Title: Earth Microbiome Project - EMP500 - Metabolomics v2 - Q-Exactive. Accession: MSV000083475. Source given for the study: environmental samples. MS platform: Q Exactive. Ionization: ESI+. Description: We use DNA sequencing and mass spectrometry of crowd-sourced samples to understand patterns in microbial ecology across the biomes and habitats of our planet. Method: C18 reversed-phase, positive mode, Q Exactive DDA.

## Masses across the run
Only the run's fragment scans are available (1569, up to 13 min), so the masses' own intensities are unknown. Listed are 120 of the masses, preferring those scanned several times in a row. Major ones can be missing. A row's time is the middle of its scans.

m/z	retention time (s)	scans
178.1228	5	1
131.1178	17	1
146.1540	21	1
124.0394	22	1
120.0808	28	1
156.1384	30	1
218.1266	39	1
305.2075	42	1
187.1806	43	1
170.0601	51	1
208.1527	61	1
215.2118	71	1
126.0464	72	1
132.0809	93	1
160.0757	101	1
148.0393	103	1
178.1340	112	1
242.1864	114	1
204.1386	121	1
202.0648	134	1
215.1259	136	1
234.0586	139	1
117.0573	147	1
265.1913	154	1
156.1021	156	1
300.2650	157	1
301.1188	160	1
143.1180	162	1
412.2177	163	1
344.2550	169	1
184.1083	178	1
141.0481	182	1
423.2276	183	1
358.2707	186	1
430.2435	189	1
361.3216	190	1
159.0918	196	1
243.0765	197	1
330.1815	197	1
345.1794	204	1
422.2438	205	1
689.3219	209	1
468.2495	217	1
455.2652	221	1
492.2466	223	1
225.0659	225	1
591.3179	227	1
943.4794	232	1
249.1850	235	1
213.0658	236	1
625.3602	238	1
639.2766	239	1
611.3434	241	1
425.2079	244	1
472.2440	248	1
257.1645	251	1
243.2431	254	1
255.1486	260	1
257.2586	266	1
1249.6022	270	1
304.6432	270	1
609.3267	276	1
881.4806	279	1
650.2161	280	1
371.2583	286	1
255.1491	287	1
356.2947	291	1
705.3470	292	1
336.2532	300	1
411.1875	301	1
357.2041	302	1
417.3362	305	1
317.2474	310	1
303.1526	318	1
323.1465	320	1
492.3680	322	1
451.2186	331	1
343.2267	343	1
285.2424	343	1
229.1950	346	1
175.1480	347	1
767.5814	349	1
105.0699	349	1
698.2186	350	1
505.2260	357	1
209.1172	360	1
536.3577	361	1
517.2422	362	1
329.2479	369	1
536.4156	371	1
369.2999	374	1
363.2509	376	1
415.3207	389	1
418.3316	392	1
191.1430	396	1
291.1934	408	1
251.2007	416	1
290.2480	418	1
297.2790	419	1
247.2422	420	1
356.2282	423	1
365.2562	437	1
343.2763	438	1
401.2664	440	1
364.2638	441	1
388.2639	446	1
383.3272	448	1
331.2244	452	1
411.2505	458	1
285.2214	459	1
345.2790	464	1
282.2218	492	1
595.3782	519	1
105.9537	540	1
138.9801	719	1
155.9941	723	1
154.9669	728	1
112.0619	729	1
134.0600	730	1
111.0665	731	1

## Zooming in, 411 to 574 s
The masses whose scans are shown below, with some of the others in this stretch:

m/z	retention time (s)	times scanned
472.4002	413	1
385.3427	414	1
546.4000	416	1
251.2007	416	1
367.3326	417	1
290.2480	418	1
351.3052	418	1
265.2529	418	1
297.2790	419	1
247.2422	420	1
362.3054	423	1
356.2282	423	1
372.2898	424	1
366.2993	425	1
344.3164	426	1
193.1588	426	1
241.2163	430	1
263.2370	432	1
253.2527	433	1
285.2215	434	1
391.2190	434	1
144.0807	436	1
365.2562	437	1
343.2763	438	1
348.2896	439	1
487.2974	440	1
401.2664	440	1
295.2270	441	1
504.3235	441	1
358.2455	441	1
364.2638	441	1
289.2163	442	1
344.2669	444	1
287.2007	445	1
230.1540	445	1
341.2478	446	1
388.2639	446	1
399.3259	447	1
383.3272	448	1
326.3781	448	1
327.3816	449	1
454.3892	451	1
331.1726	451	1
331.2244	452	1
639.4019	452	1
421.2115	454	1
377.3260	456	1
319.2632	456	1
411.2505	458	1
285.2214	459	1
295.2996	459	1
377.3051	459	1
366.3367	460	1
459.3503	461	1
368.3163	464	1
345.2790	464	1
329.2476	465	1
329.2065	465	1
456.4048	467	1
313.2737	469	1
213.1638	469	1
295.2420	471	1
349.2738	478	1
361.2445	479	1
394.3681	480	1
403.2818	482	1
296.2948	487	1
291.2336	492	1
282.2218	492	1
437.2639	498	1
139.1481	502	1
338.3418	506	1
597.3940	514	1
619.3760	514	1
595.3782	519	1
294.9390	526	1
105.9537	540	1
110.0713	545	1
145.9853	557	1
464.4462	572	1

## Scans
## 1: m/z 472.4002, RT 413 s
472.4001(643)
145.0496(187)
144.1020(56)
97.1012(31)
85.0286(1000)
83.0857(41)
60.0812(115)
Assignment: Fragments are those of a acylcarnitine. Mass fits CAR 20:0;O, C27H53NO5, as [M+H]+.
Peak formulas, by exact mass: 60.0812 C3H10N+ | 83.0857 C6H11+ | 85.0286 C4H5O2+ | 144.1020 C7H14NO2+ | 145.0496 C6H9O4+ | 472.4001 precursor

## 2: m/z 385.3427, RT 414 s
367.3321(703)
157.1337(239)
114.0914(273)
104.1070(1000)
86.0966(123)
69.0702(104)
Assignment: C22H45N2O3+; most likely C22H44N2O3 as [M+H]+. No structure assigned.
Peak formulas, by exact mass: 69.0702 C5H9+ | 86.0966 C5H12N+ | 104.1070 C5H14NO+ | 114.0914 C6H12NO+ | 157.1337 C8H17N2O+ | 367.3321 C22H43N2O2+

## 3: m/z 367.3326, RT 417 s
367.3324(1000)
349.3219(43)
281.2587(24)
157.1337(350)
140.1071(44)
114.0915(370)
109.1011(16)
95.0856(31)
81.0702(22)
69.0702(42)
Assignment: Comes out with scan 2, and the two masses fit one molecule, C22H44N2O3, as [M+H]+ there and [M+H-H2O]+ here. Going by this scan only: Mass differences fit H2O to 349.3219. Ranked ion formulas (unconfirmed): C22H43N2O2+ 0.90. If C22H43N2O2+: peaks explained: 349.3219 C22H41N2O+, 281.2587 C17H33N2O+, 157.1337 C8H17N2O+, 140.1071 C8H14NO+, 114.0915 C6H12NO+, 109.1011 C8H13+, 95.0856 C7H11+, 81.0702 C6H9+, 69.0702 C5H9+. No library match.

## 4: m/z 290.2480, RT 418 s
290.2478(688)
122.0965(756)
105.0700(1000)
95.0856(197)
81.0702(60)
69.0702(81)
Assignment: C19H32NO+; most likely C19H31NO as [M+H]+. No structure assigned. Likely class: Fatty Acyls.
Peak formulas, by exact mass: 69.0702 C5H9+ | 81.0702 C6H9+ | 95.0856 C7H11+ | 105.0700 C8H9+ | 122.0965 C8H12N+ | 290.2478 precursor
Candidates for C19H31NO [M+H]+, with the chance of each: N-(2-phenylethyl)undecanamide, CCCCCCCCCCC(=O)NCCc1ccccc1 (in silico) 0.16 | other 0.84

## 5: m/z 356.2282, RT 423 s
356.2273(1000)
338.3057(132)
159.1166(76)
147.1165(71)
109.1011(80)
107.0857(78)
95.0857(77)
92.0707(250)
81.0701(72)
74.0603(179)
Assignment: Best ion formula, uncertain: C15H34NO8+. The call may need more than this one scan.
Peak formulas, by exact mass: 81.0701 C6H9+ | 95.0857 C7H11+ | 107.0857 C8H11+ | 109.1011 C8H13+ | 147.1165 C11H15+ | 159.1166 C12H15+ | 356.2273 precursor

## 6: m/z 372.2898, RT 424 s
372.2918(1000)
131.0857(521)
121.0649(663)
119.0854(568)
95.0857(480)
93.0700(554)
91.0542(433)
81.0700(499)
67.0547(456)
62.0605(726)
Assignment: N-acylethanolamine; NAE 22:6; C24H37NO2; [M+H]+.
Peak formulas, by exact mass: 62.0605 C2H8NO+ | 67.0547 C5H7+ | 81.0700 C6H9+ | 91.0542 C7H7+ | 93.0700 C7H9+ | 95.0857 C7H11+ | 119.0854 C9H11+ | 121.0649 C8H9O+ | 131.0857 C10H11+ | 372.2918 precursor

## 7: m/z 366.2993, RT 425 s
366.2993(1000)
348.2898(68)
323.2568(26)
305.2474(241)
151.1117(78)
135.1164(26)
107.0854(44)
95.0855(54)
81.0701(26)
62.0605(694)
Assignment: Likely the lipid Cer 20:0;O2 (C20H41NO3, [M+Na]+). Another ion of the same compound would help confirm this.
Peak formulas, by exact mass: 62.0605 C2H8NO+ | 95.0855 C7H11+ | 107.0854 C8H11+ | 151.1117 C10H15O+ | 366.2993 precursor

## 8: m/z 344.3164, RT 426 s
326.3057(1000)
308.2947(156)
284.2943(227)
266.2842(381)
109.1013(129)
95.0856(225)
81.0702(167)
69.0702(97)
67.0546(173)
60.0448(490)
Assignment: Appears at about the same time as scan 7, and the two masses fit one molecule, C20H41NO3, as [M+Na]+ there and [M+H]+ here. Lipid Cer 20:0;O2 (C20H41NO3, [M+H]+); chains and positions are not fixed.
Peak formulas, by exact mass: 60.0448 C2H6NO+ | 67.0546 C5H7+ | 69.0702 C5H9+ | 81.0702 C6H9+ | 95.0856 C7H11+ | 109.1013 C8H13+ | 266.2842 C18H36N+ | 284.2943 C18H38NO+ | 308.2947 C20H38NO+ | 326.3057 C20H40NO2+

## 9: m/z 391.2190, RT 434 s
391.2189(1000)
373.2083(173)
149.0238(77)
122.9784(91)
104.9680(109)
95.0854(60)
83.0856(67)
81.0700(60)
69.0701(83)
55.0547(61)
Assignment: Mass differences fit H2O to 373.2083. Low-mass fragments fit 95.0854 C7H11+, 83.0856 C6H11+, 81.0700 C6H9+, 69.0701 C5H9+, 55.0547 C4H7+. No formula scored well. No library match.

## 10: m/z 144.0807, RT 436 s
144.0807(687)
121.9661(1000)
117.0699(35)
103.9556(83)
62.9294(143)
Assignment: Likely inorganic or metal-containing ion.

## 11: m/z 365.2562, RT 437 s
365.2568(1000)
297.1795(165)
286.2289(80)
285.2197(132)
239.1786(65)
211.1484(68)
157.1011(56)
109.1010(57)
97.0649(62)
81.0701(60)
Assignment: Best ion formula, uncertain: C22H34N2NaO+. Another ion of the same compound would help confirm this.
Peak formulas, by exact mass: 81.0701 C6H9+ | 97.0649 C6H9O+ | 109.1010 C8H13+ | 157.1011 C12H13+ | 211.1484 C16H19+ | 239.1786 C18H23+ | 285.2197 C18H30NaO+ | 286.2289 C20H30O+• | 365.2568 precursor

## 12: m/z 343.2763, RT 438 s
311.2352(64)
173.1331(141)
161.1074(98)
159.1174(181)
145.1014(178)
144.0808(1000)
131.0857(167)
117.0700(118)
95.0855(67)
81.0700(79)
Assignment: C22H35N2O+; most likely C22H34N2O as [M+H]+. No structure assigned.
Peak formulas, by exact mass: 81.0700 C6H9+ | 95.0855 C7H11+ | 117.0700 C9H9+ | 131.0857 C10H11+ | 144.0808 C10H10N+ | 145.1014 C11H13+ | 159.1174 C12H15+ | 161.1074 C10H13N2+ | 173.1331 C13H17+

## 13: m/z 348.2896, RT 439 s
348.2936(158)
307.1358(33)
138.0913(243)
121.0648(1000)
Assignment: C22H37NO2, [M+H]+, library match (level 2). SMILES CCCCCCCCCCCCCC(=O)NCCc1ccc(O)cc1 Chain isomers are possible.
Peak formulas, by exact mass: 121.0648 C8H9O+ | 138.0913 C8H12NO+ | 348.2936 precursor

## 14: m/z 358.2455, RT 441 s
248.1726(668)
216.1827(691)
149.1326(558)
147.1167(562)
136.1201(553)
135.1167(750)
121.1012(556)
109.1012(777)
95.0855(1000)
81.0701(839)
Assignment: C23H33O3+; most likely C23H32O3 as [M+H]+. No structure assigned. The selected precursor is its M+1 isotope peak.

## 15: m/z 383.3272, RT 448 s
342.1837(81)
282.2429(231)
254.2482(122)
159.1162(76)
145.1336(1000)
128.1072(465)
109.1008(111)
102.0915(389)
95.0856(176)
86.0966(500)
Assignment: Best formula C22H42N2O3 as [M+H]+; not identified further.
Peak formulas, by exact mass: 86.0966 C5H12N+ | 95.0856 C7H11+ | 102.0915 C5H12NO+ | 109.1008 C8H13+ | 128.1072 C7H14NO+ | 145.1336 C7H17N2O+ | 159.1162 C12H15+ | 254.2482 C16H32NO+ | 282.2429 C17H32NO2+

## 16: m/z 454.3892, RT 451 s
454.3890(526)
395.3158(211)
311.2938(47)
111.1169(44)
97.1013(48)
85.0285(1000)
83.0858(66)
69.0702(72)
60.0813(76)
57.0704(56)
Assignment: Lipid: CAR 20:1 (C27H51NO4, [M+H]+).
Peak formulas, by exact mass: 57.0704 C4H9+ | 60.0813 C3H10N+ | 69.0702 C5H9+ | 83.0858 C6H11+ | 85.0285 C4H5O2+ | 97.1013 C7H13+ | 111.1169 C8H15+ | 311.2938 C20H39O2+ | 395.3158 C24H43O4+ | 454.3890 precursor

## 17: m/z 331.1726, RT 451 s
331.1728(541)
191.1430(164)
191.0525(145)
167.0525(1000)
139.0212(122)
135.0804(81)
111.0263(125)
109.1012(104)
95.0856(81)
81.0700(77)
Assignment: Best ion formula, uncertain: C20H27O2S+.
Peak formulas, by exact mass: 81.0700 C6H9+ | 95.0856 C7H11+ | 109.1012 C8H13+ | 111.0263 C6H7S+ | 135.0804 C9H11O+ | 139.0212 C7H7OS+ | 167.0525 C9H11OS+ | 191.0525 C11H11OS+ | 191.1430 C13H19O+ | 331.1728 precursor

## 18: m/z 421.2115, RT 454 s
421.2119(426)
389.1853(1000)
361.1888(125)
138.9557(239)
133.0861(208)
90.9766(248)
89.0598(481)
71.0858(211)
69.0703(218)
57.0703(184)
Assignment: Mass differences fit CH4O to 389.1853. Low-mass fragments fit 133.0861 C6H13O3+, 89.0598 C4H9O2+, 71.0858 C5H11+, 69.0703 C5H9+, 57.0703 C4H9+. Commonly read as 133.0861 (polyethylene glycol unit), 89.0598 (polyethylene glycol unit), though other structures fit. No formula scored well. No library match.

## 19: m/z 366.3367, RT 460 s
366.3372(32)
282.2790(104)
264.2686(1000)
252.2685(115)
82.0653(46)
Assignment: Tentatively the lipid Cer 23:1;O2 (C23H45NO3, [M+H-H2O]+).
Peak formulas, by exact mass: 82.0653 C5H8N+ | 252.2685 C17H34N+ | 264.2686 C18H34N+ | 282.2790 C18H36NO+ | 366.3372 precursor

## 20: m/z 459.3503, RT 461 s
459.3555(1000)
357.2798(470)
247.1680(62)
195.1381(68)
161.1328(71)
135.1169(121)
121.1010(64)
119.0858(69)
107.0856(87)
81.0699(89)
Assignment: Low-mass fragments fit 161.1328 C12H17+, 135.1169 C10H15+, 121.1010 C9H13+, 119.0858 C9H11+, 107.0856 C8H11+, 81.0699 C6H9+. No formula scored well. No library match.

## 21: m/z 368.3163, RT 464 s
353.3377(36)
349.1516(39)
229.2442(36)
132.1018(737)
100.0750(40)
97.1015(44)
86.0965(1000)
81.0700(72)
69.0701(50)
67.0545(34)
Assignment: Lipid FA 16:1 amide of leucine (C22H41NO3, [M+H]+); chains and positions are not fixed.
Peak formulas, by exact mass: 69.0701 C5H9+ | 81.0700 C6H9+ | 86.0965 C5H12N+ | 97.1015 C7H13+ | 100.0750 C5H10NO+ | 132.1018 C6H14NO2+

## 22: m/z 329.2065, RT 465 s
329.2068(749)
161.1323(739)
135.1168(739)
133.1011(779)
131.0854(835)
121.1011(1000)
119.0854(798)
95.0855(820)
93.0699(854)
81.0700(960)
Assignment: Low-mass fragments fit 161.1323 C12H17+, 135.1168 C10H15+, 133.1011 C10H13+, 131.0854 C10H11+, 121.1011 C9H13+, 119.0854 C9H11+, 95.0855 C7H11+, 93.0699 C7H9+, 81.0700 C6H9+. Ranked ion formulas (unconfirmed): C16H29N2O5+ 0.30. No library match.

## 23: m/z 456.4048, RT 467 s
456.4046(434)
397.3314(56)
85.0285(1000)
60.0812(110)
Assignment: Level 3: CAR 20:0 | C27H53NO4 | [M+H]+.
Peak formulas, by exact mass: 60.0812 C3H10N+ | 85.0285 C4H5O2+ | 397.3314 C24H45O4+ | 456.4046 precursor

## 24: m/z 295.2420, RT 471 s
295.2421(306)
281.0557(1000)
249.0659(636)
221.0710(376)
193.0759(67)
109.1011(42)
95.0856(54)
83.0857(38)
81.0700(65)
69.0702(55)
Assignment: Best ion formula, uncertain: C22H31+. Another ion of the same compound would help confirm this. Some main peaks are unassigned, so the spectrum may be mixed.

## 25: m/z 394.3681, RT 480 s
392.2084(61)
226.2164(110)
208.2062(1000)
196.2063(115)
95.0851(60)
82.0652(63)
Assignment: Ion formula C25H48NO2+; adduct and structure open.
Peak formulas, by exact mass: 82.0652 C5H8N+ | 95.0851 C7H11+ | 196.2063 C13H26N+ | 208.2062 C14H26N+ | 226.2164 C14H28NO+

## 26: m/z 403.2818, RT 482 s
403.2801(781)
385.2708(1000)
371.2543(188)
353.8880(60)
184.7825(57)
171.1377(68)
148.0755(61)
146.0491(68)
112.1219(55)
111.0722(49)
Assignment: Ion formula C23H40NaO4+; adduct and structure open. Another ion of the same compound would help confirm this.
Peak formulas, by exact mass: 171.1377 C10H19O2+ | 385.2708 C23H38NaO3+ | 403.2801 precursor

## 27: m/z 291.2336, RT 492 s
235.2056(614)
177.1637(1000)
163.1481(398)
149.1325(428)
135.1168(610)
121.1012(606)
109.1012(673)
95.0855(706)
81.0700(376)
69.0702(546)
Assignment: Low-mass fragments fit 163.1481 C12H19+, 149.1325 C11H17+, 135.1168 C10H15+, 121.1012 C9H13+, 109.1012 C8H13+, 95.0855 C7H11+, 81.0700 C6H9+, 69.0702 C5H9+. No formula scored well. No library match.

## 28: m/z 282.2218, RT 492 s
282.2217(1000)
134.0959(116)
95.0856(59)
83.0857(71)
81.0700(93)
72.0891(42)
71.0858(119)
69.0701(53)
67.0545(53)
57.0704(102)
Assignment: Ion formula C20H28N+; adduct and structure open.
Peak formulas, by exact mass: 57.0704 C4H9+ | 67.0545 C5H7+ | 69.0701 C5H9+ | 71.0858 C5H11+ | 81.0700 C6H9+ | 83.0857 C6H11+ | 95.0856 C7H11+ | 134.0959 C9H12N+ | 282.2217 precursor

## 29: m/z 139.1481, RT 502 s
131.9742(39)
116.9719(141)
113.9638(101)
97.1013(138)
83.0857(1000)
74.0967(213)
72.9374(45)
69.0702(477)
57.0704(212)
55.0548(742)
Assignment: Ion formula C10H19+; adduct and structure open.
Peak formulas, by exact mass: 55.0548 C4H7+ | 57.0704 C4H9+ | 69.0702 C5H9+ | 83.0857 C6H11+ | 97.1013 C7H13+
Candidates for C10H20O [M+H-H2O]+, with the chance of each: 2,7-dimethyloct-6-en-2-ol, CC(C)=CCCCC(C)(C)O 0.09 | Menthol(-), CC1CCC(C(C)C)C(O)C1 0.09 | Dihydromyrcenol, C=CC(C)CCCC(C)(C)O 0.04 | 2-methylnon-6-en-2-ol, CCC=CCCCC(C)(C)O 0.04 | other 0.74

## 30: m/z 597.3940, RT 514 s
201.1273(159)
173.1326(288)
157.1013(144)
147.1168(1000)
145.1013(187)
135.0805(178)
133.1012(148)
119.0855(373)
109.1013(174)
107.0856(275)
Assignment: Ion formula C40H53O4+; adduct and structure open. Likely class: Prenol lipids.
Peak formulas, by exact mass: 107.0856 C8H11+ | 109.1013 C8H13+ | 119.0855 C9H11+ | 133.1012 C10H13+ | 135.0805 C9H11O+ | 145.1013 C11H13+ | 147.1168 C11H15+ | 157.1013 C12H13+ | 173.1326 C13H17+ | 201.1273 C14H17O+

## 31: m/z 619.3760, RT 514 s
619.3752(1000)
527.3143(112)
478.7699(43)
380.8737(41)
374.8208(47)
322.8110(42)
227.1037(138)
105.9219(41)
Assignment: Tentatively Astaxanthin, CC(C=CC=C(C)C=CC1=C(C)C(=O)C(O)CC1(C)C)=CC=CC=C(C)C=CC=C(C)C=CC1=C(C)C(=O)C(O)CC1(C)C (C40H52O4, [M+Na]+). Likely class: Prenol lipids. Another ion of the same compound would help confirm this.
Peak formulas, by exact mass: 227.1037 C13H16NaO2+ | 619.3752 precursor

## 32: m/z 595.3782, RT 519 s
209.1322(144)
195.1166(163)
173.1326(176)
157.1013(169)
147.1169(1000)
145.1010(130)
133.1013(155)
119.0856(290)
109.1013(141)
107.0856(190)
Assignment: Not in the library, but it fragments like Astaxanthin (CC(C=CC=C(C)C=CC1C(C)C(=O)C(=O)CC1(C)C)=CC=CC=C(C)C=CC=C(C)C=CC1C(C)C(=O)C(=O)CC1(C)C) offset by -2.0157 = -H2. That gives C40H50O4 ([M+H]+). Likely change: two fewer hydrogens (one more ring or double bond). The link is tentative.
Peak formulas, by exact mass: 107.0856 C8H11+ | 109.1013 C8H13+ | 119.0856 C9H11+ | 133.1013 C10H13+ | 145.1010 C11H13+ | 147.1169 C11H15+ | 157.1013 C12H13+ | 173.1326 C13H17+ | 195.1166 C15H15+ | 209.1322 C16H17+

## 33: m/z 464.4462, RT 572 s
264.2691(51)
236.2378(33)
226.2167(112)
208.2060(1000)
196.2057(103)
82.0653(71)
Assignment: Likely the lipid Cer 30:1;O2 (C30H59NO3, [M+H-H2O]+).
Peak formulas, by exact mass: 82.0653 C5H8N+ | 196.2057 C13H26N+ | 208.2060 C14H26N+ | 226.2167 C14H28NO+ | 264.2691 C18H34N+

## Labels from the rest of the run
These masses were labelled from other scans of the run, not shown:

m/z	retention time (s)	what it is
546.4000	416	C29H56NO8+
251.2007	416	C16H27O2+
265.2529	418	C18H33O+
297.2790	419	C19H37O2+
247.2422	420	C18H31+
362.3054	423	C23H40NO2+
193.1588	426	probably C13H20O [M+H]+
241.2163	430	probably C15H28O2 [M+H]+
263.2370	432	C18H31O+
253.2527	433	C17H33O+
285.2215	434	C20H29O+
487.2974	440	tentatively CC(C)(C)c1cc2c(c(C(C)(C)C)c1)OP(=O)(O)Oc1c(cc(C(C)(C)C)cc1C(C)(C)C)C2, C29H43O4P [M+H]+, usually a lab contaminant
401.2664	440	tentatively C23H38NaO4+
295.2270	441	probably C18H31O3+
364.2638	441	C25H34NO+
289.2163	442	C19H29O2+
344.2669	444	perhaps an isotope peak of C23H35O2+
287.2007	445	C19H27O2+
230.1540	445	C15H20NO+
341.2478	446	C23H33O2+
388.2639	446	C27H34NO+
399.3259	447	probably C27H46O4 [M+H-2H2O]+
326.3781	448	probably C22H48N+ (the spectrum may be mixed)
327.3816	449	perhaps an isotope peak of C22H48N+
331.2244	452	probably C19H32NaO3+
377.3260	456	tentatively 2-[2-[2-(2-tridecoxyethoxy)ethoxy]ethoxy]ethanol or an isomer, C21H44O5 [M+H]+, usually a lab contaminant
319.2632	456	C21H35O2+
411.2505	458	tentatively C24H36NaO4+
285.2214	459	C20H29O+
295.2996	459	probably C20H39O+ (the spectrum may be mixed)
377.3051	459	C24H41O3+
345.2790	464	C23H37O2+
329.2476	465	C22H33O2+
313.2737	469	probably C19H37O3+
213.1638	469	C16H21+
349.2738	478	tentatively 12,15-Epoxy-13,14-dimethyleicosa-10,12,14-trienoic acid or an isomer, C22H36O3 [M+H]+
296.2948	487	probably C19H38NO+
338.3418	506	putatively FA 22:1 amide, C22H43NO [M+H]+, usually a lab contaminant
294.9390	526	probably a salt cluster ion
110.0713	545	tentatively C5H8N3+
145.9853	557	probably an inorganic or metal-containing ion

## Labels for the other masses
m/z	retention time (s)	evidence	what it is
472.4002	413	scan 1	CAR 20:0;O, C27H53NO5 [M+H]+
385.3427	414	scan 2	probably C22H44N2O3 [M+H]+
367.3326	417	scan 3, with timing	probably [M+H-H2O]+ of the molecule that gives 385.3427 (C22H44N2O3)
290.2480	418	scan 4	probably C19H31NO [M+H]+
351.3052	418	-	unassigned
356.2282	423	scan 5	tentatively C15H34NO8+
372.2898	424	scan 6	NAE 22:6, C24H37NO2 [M+H]+
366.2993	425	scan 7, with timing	probably [M+Na]+ of the molecule that gives 344.3164 (Cer 20:0;O2)
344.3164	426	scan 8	Cer 20:0;O2, C20H41NO3 [M+H]+
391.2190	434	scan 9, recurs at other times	unassigned (perhaps background, or a peak's tail)
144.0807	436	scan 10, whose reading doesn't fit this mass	unassigned
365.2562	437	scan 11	tentatively C22H34N2NaO+
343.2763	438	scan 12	probably C22H34N2O [M+H]+
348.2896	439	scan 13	putatively CCCCCCCCCCCCCC(=O)NCCc1ccc(O)cc1 or an isomer, C22H37NO2 [M+H]+
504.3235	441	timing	probably [M+NH4]+ of the molecule that gives 487.2974 (C29H43O4P), usually a lab contaminant
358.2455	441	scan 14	perhaps an isotope peak of C23H33O3+
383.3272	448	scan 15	probably C22H42N2O3 [M+H]+
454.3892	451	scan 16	CAR 20:1, C27H51NO4 [M+H]+
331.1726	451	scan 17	tentatively C20H27O2S+
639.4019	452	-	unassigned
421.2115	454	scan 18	unassigned
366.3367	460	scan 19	tentatively Cer 23:1;O2, C23H45NO3 [M+H-H2O]+
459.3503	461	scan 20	unassigned
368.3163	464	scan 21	FA 16:1 amide of leucine, C22H41NO3 [M+H]+
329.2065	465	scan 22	unassigned
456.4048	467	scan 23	CAR 20:0, C27H53NO4 [M+H]+
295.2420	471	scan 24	tentatively C22H31+ (the spectrum may be mixed)
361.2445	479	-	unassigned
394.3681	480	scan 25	C25H48NO2+
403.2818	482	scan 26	probably C23H40NaO4+
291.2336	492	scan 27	unassigned
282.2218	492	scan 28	C20H28N+
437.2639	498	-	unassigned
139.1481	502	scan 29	C10H19+
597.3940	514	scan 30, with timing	probably [M+H]+ of the molecule that gives 619.3760 (tentatively Astaxanthin)
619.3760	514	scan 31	tentatively Astaxanthin, C40H52O4 [M+Na]+
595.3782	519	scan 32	probably C40H50O4 [M+H]+
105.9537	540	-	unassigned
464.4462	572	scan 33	likely Cer 30:1;O2, C30H59NO3 [M+H-H2O]+

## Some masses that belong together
- At 414 s, 2 masses probably come from one molecule, C22H44N2O3: 385.3427 [M+H]+ and 367.3326 [M+H-H2O]+.
- At 426 s, 2 masses probably come from one molecule, Cer 20:0;O2 (C20H41NO3): 344.3164 [M+H]+ and 366.2993 [M+Na]+.
- At 440 s, 2 masses probably come from one molecule, tentatively CC(C)(C)c1cc2c(c(C(C)(C)C)c1)OP(=O)(O)Oc1c(cc(C(C)(C)C)cc1C(C)(C)C)C2 (C29H43O4P), usually a lab contaminant: 487.2974 [M+H]+ and 504.3235 [M+NH4]+.
- At 514 s, 2 masses probably come from one molecule, tentatively Astaxanthin (C40H52O4): 619.3760 [M+Na]+ and 597.3940 [M+H]+.